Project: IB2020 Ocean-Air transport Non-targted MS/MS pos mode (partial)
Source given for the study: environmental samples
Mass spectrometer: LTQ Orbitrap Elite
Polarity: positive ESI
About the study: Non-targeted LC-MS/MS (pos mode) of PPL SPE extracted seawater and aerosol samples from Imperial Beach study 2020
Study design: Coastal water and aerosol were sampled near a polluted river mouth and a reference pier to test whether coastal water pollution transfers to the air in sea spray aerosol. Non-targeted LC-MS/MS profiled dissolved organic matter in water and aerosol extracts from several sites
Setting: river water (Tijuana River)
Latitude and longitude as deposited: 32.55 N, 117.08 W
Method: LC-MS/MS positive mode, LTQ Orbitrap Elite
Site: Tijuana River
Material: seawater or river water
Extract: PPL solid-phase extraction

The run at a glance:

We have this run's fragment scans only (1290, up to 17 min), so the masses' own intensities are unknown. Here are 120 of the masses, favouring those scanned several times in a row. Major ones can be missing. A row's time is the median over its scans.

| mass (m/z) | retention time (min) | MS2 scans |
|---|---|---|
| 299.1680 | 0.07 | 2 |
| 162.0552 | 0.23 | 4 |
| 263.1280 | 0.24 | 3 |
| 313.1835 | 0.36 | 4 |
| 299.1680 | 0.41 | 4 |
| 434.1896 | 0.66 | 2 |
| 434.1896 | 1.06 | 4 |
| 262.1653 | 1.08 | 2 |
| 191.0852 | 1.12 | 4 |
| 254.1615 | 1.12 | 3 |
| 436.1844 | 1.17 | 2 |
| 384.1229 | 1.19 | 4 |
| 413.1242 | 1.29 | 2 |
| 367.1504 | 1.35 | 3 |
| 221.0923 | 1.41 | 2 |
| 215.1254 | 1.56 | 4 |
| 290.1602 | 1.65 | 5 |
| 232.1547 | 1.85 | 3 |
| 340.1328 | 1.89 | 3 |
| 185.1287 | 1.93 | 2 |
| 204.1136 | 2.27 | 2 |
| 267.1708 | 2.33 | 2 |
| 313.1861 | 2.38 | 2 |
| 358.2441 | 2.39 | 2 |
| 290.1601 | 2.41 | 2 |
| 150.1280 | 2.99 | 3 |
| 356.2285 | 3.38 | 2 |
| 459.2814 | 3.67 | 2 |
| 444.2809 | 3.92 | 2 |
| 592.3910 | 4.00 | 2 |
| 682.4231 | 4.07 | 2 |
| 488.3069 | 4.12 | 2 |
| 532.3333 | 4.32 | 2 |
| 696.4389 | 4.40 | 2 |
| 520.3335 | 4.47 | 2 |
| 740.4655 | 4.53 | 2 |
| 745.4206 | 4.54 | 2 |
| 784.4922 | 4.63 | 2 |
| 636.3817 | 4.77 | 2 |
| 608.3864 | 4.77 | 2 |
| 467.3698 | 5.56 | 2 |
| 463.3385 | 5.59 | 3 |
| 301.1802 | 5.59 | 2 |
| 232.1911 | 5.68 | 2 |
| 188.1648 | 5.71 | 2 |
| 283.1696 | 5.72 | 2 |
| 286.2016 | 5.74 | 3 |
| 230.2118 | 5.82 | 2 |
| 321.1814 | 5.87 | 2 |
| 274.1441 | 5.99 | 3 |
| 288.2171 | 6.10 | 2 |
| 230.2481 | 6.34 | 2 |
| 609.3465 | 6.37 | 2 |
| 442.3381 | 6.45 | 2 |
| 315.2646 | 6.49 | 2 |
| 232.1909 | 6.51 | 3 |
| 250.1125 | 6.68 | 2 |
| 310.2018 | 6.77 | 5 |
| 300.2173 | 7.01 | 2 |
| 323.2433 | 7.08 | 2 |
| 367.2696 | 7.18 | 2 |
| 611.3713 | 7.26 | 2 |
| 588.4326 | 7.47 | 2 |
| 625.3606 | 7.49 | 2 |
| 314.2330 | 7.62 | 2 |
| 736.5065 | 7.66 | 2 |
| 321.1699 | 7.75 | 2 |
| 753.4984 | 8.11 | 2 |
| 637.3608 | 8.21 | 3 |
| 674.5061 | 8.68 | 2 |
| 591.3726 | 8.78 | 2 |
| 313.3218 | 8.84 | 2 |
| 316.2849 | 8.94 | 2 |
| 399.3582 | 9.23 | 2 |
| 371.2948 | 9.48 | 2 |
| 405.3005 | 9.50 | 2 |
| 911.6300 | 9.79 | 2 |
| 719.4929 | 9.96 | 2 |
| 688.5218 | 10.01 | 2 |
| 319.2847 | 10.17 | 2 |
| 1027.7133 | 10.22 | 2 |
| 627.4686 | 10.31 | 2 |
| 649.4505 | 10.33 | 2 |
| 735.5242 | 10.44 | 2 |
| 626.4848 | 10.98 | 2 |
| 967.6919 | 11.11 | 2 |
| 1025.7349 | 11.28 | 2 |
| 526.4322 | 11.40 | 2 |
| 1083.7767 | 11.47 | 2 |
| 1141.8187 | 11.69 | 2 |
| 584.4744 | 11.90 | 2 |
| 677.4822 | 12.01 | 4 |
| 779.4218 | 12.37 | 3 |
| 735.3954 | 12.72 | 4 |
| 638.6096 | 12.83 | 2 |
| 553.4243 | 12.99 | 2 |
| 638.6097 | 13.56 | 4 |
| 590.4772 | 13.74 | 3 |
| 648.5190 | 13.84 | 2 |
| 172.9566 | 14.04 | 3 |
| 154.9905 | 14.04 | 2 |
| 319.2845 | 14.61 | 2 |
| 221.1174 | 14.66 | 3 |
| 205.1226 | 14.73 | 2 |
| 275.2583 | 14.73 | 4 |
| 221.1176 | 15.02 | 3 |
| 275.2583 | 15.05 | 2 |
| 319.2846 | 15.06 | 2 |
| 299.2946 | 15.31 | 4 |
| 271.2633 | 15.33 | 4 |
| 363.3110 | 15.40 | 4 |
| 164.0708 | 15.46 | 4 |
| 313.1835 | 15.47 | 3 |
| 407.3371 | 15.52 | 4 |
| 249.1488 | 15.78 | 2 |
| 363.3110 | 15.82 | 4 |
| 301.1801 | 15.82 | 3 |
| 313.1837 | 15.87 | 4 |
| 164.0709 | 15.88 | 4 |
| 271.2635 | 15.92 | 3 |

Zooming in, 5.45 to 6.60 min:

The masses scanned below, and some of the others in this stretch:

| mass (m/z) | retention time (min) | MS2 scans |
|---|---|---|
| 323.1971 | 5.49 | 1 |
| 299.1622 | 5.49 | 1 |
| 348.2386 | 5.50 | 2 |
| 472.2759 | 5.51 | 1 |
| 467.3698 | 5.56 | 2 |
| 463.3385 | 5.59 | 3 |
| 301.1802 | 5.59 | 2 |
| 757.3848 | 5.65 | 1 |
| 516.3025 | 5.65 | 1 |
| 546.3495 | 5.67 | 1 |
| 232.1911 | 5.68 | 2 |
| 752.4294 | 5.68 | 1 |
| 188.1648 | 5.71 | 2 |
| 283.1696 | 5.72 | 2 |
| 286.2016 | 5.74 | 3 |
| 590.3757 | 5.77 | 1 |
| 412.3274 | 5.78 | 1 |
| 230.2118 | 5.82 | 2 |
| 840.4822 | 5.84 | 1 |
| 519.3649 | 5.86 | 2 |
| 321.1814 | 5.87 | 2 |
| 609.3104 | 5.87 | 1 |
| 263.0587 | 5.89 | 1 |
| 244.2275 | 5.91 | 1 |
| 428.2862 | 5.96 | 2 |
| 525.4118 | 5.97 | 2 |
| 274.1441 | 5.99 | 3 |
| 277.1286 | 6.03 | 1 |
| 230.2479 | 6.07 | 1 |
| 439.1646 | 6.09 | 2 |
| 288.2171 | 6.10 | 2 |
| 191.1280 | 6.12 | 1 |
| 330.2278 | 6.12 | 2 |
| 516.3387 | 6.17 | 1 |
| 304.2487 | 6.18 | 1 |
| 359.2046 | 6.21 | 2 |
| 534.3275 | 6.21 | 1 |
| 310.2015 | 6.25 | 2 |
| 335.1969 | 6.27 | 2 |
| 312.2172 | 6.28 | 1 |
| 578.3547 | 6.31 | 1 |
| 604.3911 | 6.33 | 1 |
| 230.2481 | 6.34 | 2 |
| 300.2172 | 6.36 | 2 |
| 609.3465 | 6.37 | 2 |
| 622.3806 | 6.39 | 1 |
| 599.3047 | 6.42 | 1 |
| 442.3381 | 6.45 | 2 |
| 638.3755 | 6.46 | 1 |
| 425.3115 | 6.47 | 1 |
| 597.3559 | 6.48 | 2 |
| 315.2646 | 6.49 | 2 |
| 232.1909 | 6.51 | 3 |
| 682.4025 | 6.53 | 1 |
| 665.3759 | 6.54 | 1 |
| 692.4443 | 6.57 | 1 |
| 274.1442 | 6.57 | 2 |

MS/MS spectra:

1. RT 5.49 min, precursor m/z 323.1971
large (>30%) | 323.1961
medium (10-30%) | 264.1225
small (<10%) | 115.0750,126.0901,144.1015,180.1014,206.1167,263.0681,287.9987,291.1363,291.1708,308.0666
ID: Ion formula probably C17H27N2O4+.
Annotated peaks:
- 115.0750 C6H11O2+
- 126.0901 C7H12NO+ (C10H15NO3 lost)
- 144.1015 C7H14NO2+ (C10H13NO2 lost)
- 180.1014 C10H14NO2+ (C7H13NO2 lost)
- 206.1167 C12H16NO2+ (C5H11NO2 lost)
- 264.1225 C14H18NO4+ (C3H9N lost)
- 323.1961 C17H27N2O4+ precursor

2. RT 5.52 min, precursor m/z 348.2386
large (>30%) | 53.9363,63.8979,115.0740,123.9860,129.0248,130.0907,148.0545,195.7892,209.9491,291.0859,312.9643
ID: The ion is C17H34NO6+. A better scan would help confirm this.

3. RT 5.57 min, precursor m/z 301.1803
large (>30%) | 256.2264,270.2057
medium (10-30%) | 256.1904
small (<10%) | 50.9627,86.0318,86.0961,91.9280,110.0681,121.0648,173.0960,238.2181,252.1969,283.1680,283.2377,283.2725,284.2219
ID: Ion formula probably C19H25O3+. A better scan would help confirm this.

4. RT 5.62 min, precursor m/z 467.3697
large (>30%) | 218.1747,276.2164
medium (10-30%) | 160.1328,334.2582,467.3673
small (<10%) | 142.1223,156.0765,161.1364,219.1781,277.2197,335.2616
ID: Low-mass fragments fit 160.1328 C8H18NO2+, 142.1223 C8H16NO+. Ranked ion formulas (unconfirmed): C23H51N2O7+ 0.19.

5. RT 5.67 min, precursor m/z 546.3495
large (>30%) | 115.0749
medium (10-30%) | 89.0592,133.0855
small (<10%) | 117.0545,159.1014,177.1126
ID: Ion C24H52NO12+, likely [M+NH4]+ of C24H48O12; structure open.
Structure candidates for C24H48O12 [M+NH4]+, most likely first:
- CC(C)C(=O)OCCOCCOCCOCCOCCOCCOCCOCCOCCOCCO: 0.34
- CCCC(=O)OCCOCCOCCOCCOCCOCCOCCOCCOCCOCCO (in silico): 0.09
- C=COCCOCCOCCOCCOCCOCCOCCOCCOCCOCCOCCO: 0.05
- none of these: 0.52
Annotated peaks:
- 89.0592 C4H9O2+
- 115.0749 C6H11O2+
- 117.0545 C5H9O3+
- 133.0855 C6H13O3+

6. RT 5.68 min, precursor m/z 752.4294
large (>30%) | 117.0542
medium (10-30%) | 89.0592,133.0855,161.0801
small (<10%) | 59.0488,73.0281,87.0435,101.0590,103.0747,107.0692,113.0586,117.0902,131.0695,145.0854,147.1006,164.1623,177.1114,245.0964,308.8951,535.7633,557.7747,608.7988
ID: [M+NH4]+ of C32H62O18; best candidate, uncertain: COC(=O)COCCOCCOCCOCCOCCOCCOCCOCCOCCOCCOCCOCCOCCOCC(=O)OC.
Structure candidates for C32H62O18 [M+NH4]+, most likely first:
- COC(=O)COCCOCCOCCOCCOCCOCCOCCOCCOCCOCCOCCOCCOCCOCC(=O)OC: 0.60
- O=C(O)CCOCCOCCOCCOCCOCCOCCOCCOCCOCCOCCOCCOCCOCCOCCC(=O)O: 0.11
- none of these: 0.29
Annotated peaks:
- 59.0488 C3H7O+
- 87.0435 C4H7O2+
- 89.0592 C4H9O2+
- 117.0542 C5H9O3+
- 133.0855 C6H13O3+
- 161.0801 C7H13O4+

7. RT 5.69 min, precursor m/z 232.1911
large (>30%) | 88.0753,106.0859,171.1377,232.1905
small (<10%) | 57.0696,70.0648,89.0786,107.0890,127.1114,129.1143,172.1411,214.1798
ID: Likely N,N-bis(2-hydroxyethyl)octanamide, CCCCCCCC(=O)N(CCO)CCO (C12H25NO3, [M+H]+).
Structure candidates for C12H25NO3 [M+H]+, most likely first:
- N,N-bis(2-hydroxyethyl)octanamide, CCCCCCCC(=O)N(CCO)CCO: 0.78
- none of these: 0.22
Annotated peaks:
- 88.0753 C4H10NO+ (C8H16O2 lost)
- 106.0859 C4H12NO2+ (*N(CCO)CCO)
- 171.1377 C10H19O2+ (C2H7NO lost)
- 214.1798 C12H24NO2+ (H2O lost)
- 232.1905 C12H26NO3+ precursor

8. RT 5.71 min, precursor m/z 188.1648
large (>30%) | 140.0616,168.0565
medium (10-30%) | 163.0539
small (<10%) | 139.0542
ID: The ion is C10H22NO2+. A better scan would help confirm this.

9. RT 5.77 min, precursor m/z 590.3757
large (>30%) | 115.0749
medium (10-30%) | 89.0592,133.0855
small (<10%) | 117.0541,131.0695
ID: Ion C26H56NO13+, likely [M+NH4]+ of C26H52O13; structure open.
Structure candidates for C26H52O13 [M+NH4]+, most likely first:
- CCCC(=O)OCCOCCOCCOCCOCCOCCOCCOCCOCCOCCOCCO: 0.34
- C=COCCOCCOCCOCCOCCOCCOCCOCCOCCOCCOCCOCCO: 0.09
- CC(C)C(=O)OCCOCCOCCOCCOCCOCCOCCOCCOCCOCCOCCO (in silico): 0.04
- none of these: 0.53
Annotated peaks:
- 89.0592 C4H9O2+
- 115.0749 C6H11O2+
- 117.0541 C5H9O3+
- 131.0695 C6H11O3+
- 133.0855 C6H13O3+

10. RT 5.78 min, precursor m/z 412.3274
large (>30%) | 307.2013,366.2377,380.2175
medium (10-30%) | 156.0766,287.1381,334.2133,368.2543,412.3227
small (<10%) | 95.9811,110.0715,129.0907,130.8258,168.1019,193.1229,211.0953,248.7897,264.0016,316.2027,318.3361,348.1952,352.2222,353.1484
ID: The ion is C20H46NO7+. A better scan would help confirm this.

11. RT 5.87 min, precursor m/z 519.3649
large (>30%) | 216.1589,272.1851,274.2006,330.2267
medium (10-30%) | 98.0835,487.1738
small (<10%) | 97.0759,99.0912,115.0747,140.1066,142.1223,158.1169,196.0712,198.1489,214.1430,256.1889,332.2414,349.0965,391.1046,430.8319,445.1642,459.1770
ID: Low-mass fragments fit 142.1223 C8H16NO+, 97.0759 C5H9N2+. Ranked ion formulas (unconfirmed): C26H51N2O8+ 0.36.

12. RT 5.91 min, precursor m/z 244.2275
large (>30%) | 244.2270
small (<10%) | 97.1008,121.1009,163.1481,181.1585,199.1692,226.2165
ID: Ion C14H30NO2+, likely [M+H]+ of C14H29NO2; structure open.
Annotated peaks:
- 97.1008 C7H13+ (C7H17NO2 lost)
- 121.1009 C9H13+
- 163.1481 C12H19+
- 181.1585 C12H21O+
- 199.1692 C12H23O2+ (C2H7N lost)
- 226.2165 C14H28NO+ (H2O lost)
- 244.2270 C14H30NO2+ precursor

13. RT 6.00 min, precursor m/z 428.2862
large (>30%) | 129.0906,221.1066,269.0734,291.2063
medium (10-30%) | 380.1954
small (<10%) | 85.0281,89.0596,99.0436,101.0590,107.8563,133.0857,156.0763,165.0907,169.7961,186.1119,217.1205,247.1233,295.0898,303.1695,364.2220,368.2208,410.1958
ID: The ion is C19H42NO9+. A better scan would help confirm this.

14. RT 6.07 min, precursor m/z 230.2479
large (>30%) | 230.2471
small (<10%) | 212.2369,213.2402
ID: Ion C14H32NO+, likely [M+H]+ of C14H31NO; structure open.
Annotated peaks:
- 212.2369 C14H30N+ (H2O lost)
- 230.2471 C14H32NO+ precursor

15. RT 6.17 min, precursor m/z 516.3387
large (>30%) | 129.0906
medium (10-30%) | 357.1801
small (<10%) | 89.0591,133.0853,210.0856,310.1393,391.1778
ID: Ion C23H50NO11+, likely [M+NH4]+ of C23H46O11; structure open.
Structure candidates for C23H46O11 [M+NH4]+, most likely first:
- CCC(C)C(=O)OCCOCCOCCOCCOCCOCCOCCOCCOCCO: 0.12
- CCCCC(=O)OCCOCCOCCOCCOCCOCCOCCOCCOCCO (in silico): 0.05
- CC(C)CC(=O)OCCOCCOCCOCCOCCOCCOCCOCCOCCO (in silico): 0.05
- none of these: 0.78
Annotated peaks:
- 89.0591 C4H9O2+
- 129.0906 C7H13O2+
- 133.0853 C6H13O3+

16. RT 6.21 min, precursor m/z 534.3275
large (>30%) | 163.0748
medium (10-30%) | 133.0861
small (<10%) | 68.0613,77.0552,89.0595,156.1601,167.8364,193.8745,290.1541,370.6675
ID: Ion formula probably C26H48NO10+. Another ion of the same compound would help confirm this.
Annotated peaks:
- 89.0595 C4H9O2+
- 133.0861 C6H13O3+
- 163.0748 C10H11O2+

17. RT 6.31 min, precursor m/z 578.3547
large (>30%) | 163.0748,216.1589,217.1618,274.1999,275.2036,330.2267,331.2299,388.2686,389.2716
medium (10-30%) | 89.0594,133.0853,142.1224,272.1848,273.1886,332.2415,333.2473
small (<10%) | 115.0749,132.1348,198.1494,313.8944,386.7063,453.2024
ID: Low-mass fragments fit 142.1224 C8H16NO+, 133.0853 C6H13O3+, 115.0749 C6H11O2+, 89.0594 C4H9O2+. Possible markers: 89.0594 (polyethylene glycol unit).

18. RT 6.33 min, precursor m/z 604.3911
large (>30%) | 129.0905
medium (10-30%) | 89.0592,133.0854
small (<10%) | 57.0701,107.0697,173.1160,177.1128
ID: Ion C27H58NO13+, likely [M+NH4]+ of C27H54O13; structure open.
Structure candidates for C27H54O13 [M+NH4]+, most likely first:
- CCC(C)C(=O)OCCOCCOCCOCCOCCOCCOCCOCCOCCOCCOCCO: 0.23
- CC(C)CC(=O)OCCOCCOCCOCCOCCOCCOCCOCCOCCOCCOCCO (in silico): 0.06
- CCCCC(=O)OCCOCCOCCOCCOCCOCCOCCOCCOCCOCCOCCO (in silico): 0.05
- none of these: 0.66
Annotated peaks:
- 89.0592 C4H9O2+
- 129.0905 C7H13O2+
- 133.0854 C6H13O3+

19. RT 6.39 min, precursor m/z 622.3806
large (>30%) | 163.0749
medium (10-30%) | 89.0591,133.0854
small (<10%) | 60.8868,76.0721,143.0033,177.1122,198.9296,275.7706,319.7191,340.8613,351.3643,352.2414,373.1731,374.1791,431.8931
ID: Ranked ion formulas (unconfirmed): C30H56NO12+ 0.52. Assuming C30H56NO12+: peaks explained: 177.1122 C8H17O4+, 163.0749 C10H11O2+, 133.0854 C6H13O3+, 89.0591 C4H9O2+.

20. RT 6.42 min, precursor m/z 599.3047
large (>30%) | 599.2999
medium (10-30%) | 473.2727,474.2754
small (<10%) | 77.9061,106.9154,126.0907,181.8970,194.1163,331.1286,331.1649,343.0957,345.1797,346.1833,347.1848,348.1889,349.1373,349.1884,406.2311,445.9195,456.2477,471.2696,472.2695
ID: Ion formula probably C28H48NaO12+. Another ion of the same compound would help confirm this.

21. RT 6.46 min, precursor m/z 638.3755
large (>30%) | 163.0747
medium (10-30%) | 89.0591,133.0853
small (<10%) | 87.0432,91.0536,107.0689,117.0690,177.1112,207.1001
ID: Ion C30H56NO13+, likely [M+NH4]+ of C30H52O13; structure open. Likely class: Benzene and substituted derivatives.
Structure candidates for C30H52O13 [M+NH4]+, most likely first:
- O=C(Cc1ccccc1)OCCOCCOCCOCCOCCOCCOCCOCCOCCOCCOCCO (in silico): 0.18
- none of these: 0.82
Annotated peaks:
- 89.0591 C4H9O2+
- 133.0853 C6H13O3+
- 163.0747 C10H11O2+

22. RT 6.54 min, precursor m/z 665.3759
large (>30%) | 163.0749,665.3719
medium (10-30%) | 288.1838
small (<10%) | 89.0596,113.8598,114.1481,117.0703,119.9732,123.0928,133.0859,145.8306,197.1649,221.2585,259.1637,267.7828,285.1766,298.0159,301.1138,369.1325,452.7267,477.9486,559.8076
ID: Ion formula probably C30H58NaO14+. Another ion of the same compound would help confirm this.
Annotated peaks:
- 89.0596 C4H9O2+
- 117.0703 C9H9+
- 133.0859 C6H13O3+
- 163.0749 C10H11O2+
- 665.3719 C30H58NaO14+ precursor

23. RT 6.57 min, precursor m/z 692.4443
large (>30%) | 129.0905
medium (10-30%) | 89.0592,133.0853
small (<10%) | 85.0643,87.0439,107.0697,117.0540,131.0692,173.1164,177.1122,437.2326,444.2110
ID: Ion C31H66NO15+, likely [M+NH4]+ of C31H62O15; structure open.
Structure candidates for C31H62O15 [M+NH4]+, most likely first:
- CCC(C)C(=O)OCCOCCOCCOCCOCCOCCOCCOCCOCCOCCOCCOCCOCCO (in silico): 0.05
- CCCCC(=O)OCCOCCOCCOCCOCCOCCOCCOCCOCCOCCOCCOCCOCCO (in silico): 0.04
- CC(C)CC(=O)OCCOCCOCCOCCOCCOCCOCCOCCOCCOCCOCCOCCOCCO (in silico): 0.03
- none of these: 0.88
Annotated peaks:
- 89.0592 C4H9O2+
- 129.0905 C7H13O2+
- 133.0853 C6H13O3+

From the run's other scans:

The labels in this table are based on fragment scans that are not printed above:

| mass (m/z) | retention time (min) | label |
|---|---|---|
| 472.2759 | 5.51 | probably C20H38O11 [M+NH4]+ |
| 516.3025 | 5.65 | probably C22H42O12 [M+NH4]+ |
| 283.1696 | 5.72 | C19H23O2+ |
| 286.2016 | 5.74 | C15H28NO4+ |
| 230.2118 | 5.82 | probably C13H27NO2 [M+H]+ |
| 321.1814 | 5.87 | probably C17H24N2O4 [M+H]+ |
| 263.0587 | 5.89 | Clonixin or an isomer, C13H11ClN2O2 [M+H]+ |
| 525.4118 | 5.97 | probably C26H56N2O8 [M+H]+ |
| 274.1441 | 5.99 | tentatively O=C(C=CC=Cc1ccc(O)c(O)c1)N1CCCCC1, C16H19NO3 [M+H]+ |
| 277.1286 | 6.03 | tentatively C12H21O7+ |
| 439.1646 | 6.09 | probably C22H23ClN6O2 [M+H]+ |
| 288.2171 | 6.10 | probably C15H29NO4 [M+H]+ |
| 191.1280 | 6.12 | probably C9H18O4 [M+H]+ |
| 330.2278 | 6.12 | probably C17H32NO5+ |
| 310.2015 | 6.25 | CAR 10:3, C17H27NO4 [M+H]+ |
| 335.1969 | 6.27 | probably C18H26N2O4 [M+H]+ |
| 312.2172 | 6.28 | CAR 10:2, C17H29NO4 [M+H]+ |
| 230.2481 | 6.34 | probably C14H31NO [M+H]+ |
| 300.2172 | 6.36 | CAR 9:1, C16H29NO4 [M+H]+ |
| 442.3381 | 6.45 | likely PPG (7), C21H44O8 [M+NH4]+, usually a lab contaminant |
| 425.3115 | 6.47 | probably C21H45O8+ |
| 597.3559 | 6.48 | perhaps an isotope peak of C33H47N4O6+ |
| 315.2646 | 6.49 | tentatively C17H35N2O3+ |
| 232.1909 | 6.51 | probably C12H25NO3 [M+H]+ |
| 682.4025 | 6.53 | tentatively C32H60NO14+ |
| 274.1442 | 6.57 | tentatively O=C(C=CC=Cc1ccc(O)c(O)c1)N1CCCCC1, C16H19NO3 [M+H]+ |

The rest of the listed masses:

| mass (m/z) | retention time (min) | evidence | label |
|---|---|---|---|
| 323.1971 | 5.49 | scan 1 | tentatively C17H27N2O4+ |
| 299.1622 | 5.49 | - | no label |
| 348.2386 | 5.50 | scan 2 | probably C17H34NO6+ |
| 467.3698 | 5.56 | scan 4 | no label |
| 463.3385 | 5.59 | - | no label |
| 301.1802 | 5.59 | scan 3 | tentatively C19H25O3+ |
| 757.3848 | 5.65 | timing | probably [M+Na]+ of the molecule that gives 752.4294 (C32H62O18), usually a lab contaminant |
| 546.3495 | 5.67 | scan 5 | probably C24H48O12 [M+NH4]+ |
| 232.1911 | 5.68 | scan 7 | likely N,N-bis(2-hydroxyethyl)octanamide, C12H25NO3 [M+H]+, usually a lab contaminant |
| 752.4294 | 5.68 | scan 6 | tentatively COC(=O)COCCOCCOCCOCCOCCOCCOCCOCCOCCOCCOCCOCCOCCOCC(=O)OC, C32H62O18 [M+NH4]+, usually a lab contaminant |
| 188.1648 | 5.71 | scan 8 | probably C10H22NO2+ |
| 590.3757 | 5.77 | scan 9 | probably C26H52O13 [M+NH4]+ |
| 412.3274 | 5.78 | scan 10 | probably C20H46NO7+ |
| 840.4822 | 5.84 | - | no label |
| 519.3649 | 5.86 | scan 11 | no label |
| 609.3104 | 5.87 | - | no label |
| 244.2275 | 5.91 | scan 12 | probably C14H29NO2 [M+H]+ |
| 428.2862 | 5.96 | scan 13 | probably C19H42NO9+ |
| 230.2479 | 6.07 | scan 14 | probably C14H31NO [M+H]+ |
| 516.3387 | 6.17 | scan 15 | probably C23H46O11 [M+NH4]+ |
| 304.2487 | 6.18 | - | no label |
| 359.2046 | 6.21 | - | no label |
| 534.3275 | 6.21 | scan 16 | tentatively C26H48NO10+ |
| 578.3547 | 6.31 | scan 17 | no label |
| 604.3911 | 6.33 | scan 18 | probably C27H54O13 [M+NH4]+ |
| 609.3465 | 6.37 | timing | probably [M+Na]+ of the molecule that gives 604.3911 (C27H54O13) |
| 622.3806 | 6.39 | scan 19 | no label |
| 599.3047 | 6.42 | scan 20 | tentatively C28H48NaO12+ |
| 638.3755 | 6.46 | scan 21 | probably C30H52O13 [M+NH4]+ |
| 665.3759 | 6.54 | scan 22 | tentatively C30H58NaO14+ |
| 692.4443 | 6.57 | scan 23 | probably C31H62O15 [M+NH4]+ |

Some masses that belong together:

- At 5.68 min, 2 masses probably come from one molecule, tentatively COC(=O)COCCOCCOCCOCCOCCOCCOCCOCCOCCOCCOCCOCCOCCOCC(=O)OC (C32H62O18), usually a lab contaminant: 752.4294 [M+NH4]+ and 757.3848 [M+Na]+.
- At 6.33 min, 2 masses probably come from one molecule, C27H54O13: 604.3911 [M+NH4]+ and 609.3465 [M+Na]+.